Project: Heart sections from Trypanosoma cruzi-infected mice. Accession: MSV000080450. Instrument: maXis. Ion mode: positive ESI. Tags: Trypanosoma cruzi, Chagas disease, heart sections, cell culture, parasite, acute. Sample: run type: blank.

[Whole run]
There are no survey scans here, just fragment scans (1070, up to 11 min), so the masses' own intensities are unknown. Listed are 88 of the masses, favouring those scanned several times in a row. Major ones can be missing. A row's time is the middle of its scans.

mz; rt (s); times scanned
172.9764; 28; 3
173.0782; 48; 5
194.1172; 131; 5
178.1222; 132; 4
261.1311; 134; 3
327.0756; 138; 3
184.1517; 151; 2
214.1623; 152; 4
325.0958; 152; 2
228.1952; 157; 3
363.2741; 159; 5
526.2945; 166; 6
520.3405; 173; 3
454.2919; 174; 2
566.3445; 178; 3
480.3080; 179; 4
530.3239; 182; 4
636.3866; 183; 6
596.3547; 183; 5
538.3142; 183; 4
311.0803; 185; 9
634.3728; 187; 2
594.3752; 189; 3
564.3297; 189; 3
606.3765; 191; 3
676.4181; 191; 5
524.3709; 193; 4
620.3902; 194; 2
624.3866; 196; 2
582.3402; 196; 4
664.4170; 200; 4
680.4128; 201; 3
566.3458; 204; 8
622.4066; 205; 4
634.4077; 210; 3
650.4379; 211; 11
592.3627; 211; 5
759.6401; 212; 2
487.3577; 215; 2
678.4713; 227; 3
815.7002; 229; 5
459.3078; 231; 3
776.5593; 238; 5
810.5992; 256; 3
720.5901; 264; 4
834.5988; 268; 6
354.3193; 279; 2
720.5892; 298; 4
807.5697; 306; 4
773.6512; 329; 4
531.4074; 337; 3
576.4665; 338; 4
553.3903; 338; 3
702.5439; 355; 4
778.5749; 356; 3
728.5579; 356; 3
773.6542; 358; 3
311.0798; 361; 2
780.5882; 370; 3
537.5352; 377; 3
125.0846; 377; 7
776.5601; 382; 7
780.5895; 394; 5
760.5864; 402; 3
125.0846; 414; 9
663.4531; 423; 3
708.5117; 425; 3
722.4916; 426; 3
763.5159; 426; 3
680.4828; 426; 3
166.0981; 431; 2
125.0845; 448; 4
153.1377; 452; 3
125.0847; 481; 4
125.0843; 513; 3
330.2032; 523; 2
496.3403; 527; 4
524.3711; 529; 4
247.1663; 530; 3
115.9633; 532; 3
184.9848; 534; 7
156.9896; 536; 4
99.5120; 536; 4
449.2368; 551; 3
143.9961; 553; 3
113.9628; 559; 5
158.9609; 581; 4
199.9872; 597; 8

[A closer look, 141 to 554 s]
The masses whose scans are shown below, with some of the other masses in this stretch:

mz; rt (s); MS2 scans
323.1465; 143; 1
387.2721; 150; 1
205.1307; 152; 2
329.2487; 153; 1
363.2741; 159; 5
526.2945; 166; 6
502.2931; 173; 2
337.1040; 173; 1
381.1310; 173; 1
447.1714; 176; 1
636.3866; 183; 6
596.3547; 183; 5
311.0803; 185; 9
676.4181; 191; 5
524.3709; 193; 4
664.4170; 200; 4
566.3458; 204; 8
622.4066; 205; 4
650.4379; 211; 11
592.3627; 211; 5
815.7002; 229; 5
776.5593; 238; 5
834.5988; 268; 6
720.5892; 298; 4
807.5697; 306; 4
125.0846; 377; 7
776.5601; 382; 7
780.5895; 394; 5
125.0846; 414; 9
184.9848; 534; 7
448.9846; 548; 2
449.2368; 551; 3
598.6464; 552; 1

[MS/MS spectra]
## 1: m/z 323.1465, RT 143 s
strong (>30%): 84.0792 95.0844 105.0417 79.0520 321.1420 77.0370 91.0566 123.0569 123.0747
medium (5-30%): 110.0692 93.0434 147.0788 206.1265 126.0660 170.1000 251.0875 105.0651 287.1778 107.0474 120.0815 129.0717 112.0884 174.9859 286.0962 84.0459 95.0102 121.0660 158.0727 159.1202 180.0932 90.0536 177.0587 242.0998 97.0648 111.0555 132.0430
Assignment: Low-mass fragments fit 111.0555 C5H7N2O+, 90.0536 C3H8NO2+, 84.0792 C5H10N+. Commonly read as 84.0792 (lysine or pipecolate immonium), though other structures fit. Formula: undetermined. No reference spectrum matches.

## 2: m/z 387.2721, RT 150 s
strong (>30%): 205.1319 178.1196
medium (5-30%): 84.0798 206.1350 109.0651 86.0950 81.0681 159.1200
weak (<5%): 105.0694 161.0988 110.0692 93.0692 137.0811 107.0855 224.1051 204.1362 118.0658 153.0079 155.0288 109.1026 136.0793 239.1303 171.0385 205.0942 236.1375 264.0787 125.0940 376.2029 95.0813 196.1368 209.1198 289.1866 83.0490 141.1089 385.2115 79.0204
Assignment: Ion formula C20H36N4NaO2+; adduct and structure open. A better scan would help confirm this. Confidence 0.95.
Fragment ions:
- 84.0798: C5H10N+
- 86.0950: C5H12N+
- 93.0692: C7H9+
- 105.0694: C8H9+
- 107.0855: C8H11+
- 109.0651: C7H9O+
- 110.0692: C3H9N3Na+
- 137.0811: C6H9N4+
- 178.1196: C9H17NNaO+
- 205.1319: C12H17N2O+

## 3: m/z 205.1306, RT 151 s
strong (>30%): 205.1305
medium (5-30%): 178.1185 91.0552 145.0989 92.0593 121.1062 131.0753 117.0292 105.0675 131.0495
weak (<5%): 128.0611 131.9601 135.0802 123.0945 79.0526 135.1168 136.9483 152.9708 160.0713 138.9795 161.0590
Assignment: Ion formula probably C10H18N2NaO+. This spectrum alone may not be enough to confirm it. Confidence 0.60.
Fragment ions:
- 117.0292: C6H6NaO+
- 135.0802: C9H11O+
- 135.1168: C10H15+
- 160.0713: C8H11NNaO+
- 178.1185: C9H17NNaO+
- 205.1305: C10H18N2NaO+ (precursor)

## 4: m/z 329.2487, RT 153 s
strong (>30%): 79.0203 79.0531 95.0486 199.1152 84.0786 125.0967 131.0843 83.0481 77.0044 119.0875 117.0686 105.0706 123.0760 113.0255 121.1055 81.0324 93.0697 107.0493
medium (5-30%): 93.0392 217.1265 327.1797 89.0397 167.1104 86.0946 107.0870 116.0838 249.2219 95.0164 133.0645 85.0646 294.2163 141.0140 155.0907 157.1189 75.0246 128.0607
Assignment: Low-mass fragments fit 125.0967 C8H13O+, 105.0706 C8H9+, 93.0697 C7H9+, 86.0946 C5H12N+. Commonly read as 86.0946 (leucine or isoleucine immonium), though other structures fit. Formula: undetermined. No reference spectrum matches.

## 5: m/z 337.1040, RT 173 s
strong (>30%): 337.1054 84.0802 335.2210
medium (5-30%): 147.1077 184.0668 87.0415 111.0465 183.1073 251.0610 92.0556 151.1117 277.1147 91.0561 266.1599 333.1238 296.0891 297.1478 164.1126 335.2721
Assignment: Low-mass fragments fit 151.1117 C10H15O+, 84.0802 C5H10N+. Commonly read as 84.0802 (lysine or pipecolate immonium), though other structures fit. Formula: undetermined. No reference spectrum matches.

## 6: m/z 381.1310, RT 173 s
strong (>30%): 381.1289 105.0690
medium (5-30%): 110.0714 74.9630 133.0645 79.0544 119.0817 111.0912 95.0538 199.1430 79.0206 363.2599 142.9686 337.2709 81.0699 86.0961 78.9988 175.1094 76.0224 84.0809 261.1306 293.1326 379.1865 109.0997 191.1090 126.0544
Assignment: Low-mass fragments fit 111.0912 C6H11N2+, 105.0690 C8H9+, 86.0961 C5H12N+, 84.0809 C5H10N+, 81.0699 C6H9+, 79.0544 C6H7+. Commonly read as 86.0961 (leucine or isoleucine immonium), 84.0809 (lysine or pipecolate immonium), though other structures fit. Formula: undetermined. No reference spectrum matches.

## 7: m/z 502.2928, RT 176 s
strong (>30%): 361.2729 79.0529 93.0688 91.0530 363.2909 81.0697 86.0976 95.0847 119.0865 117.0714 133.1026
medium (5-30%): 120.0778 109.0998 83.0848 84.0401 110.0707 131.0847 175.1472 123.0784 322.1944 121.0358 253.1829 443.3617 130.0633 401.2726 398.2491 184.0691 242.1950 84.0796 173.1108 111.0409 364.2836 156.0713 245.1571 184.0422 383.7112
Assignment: Ion formula probably C23H46NNaO7P+. This ion alone may not settle the call. Confidence 0.79.
Fragment ions:
- 79.0529: C6H7+
- 81.0697: C6H9+
- 83.0848: C6H11+
- 84.0796: C5H10N+
- 91.0530: C7H7+
- 93.0688: C7H9+
- 95.0847: C7H11+
- 109.0998: C8H13+
- 111.0409: C4H8NaO2+
- 120.0778: C6H11NNa+
- 123.0784: C6H12NaO+
- 131.0847: C10H11+
- 175.1472: C13H19+
- 364.2836: C22H38NO3+

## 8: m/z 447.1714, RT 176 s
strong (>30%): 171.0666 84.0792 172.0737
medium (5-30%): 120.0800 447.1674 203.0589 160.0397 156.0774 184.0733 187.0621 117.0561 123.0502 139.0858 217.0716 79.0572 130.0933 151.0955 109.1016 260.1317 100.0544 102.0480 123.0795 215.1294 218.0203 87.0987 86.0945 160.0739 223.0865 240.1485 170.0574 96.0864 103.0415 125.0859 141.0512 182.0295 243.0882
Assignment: Low-mass fragments fit 120.0800 C8H10N+, 109.1016 C8H13+, 84.0792 C5H10N+. Commonly read as 120.0800 (phenylalanine immonium), 84.0792 (lysine or pipecolate immonium), though other structures fit. Formula: undetermined. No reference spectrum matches.

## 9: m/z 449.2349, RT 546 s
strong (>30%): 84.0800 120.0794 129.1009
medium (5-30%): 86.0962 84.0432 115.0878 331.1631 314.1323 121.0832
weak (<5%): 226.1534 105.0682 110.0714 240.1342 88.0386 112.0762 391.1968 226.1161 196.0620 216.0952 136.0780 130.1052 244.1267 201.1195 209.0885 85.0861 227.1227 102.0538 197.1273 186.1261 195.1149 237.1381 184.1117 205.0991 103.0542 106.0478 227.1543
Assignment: Low-mass fragments fit 86.0962 C5H12N+, 84.0800 C5H10N+. Commonly read as 86.0962 (leucine or isoleucine immonium), 84.0800 (lysine or pipecolate immonium), though other structures fit. Formula: undetermined. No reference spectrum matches.

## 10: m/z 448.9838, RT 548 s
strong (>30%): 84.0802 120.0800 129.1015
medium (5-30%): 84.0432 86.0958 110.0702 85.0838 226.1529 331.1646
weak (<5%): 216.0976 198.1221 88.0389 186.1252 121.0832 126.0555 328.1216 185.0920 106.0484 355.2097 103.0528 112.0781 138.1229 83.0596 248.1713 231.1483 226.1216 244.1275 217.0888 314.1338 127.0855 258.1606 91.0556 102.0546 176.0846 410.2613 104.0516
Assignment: Low-mass fragments fit 120.0800 C8H10N+, 86.0958 C5H12N+, 84.0802 C5H10N+. Commonly read as 120.0800 (phenylalanine immonium), 86.0958 (leucine or isoleucine immonium), 84.0802 (lysine or pipecolate immonium), though other structures fit. Formula: undetermined. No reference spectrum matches.

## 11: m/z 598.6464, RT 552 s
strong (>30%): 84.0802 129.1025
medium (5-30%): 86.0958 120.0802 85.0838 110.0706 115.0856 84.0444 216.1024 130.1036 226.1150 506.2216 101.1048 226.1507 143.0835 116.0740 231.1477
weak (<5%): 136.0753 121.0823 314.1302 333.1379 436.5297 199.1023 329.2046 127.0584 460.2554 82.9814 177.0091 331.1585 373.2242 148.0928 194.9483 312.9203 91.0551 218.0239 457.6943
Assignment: Low-mass fragments fit 129.1025 C6H13N2O+, 120.0802 C8H10N+, 115.0856 C5H11N2O+, 86.0958 C5H12N+, 84.0802 C5H10N+, 84.0444 C4H6NO+. Commonly read as 120.0802 (phenylalanine immonium), 86.0958 (leucine or isoleucine immonium), 84.0802 (lysine or pipecolate immonium), though other structures fit. Formula: undetermined. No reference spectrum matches.

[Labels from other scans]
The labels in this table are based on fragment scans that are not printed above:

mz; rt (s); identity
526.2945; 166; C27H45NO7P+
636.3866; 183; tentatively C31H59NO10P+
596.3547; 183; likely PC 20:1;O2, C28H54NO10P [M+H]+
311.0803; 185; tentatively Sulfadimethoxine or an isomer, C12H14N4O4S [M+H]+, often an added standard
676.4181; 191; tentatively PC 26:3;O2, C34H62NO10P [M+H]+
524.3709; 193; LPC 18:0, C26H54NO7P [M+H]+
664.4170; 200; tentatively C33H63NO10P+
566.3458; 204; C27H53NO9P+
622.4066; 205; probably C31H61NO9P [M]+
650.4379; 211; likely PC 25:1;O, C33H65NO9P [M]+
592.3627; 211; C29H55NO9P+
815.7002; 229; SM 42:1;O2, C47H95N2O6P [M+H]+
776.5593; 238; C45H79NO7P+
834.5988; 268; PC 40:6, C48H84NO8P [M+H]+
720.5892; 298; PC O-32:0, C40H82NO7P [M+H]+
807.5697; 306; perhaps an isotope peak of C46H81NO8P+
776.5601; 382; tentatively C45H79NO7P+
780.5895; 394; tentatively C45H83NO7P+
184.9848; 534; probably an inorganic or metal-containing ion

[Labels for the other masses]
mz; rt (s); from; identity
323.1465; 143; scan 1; unlabelled
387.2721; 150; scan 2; probably C20H36N4NaO2+
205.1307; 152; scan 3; tentatively C10H18N2NaO+
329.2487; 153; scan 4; unlabelled
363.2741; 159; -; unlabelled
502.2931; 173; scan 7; tentatively C23H46NNaO7P+
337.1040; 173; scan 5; unlabelled
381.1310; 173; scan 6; unlabelled
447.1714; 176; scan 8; unlabelled
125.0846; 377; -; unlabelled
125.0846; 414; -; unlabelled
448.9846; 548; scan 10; unlabelled
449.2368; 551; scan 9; unlabelled
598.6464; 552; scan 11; unlabelled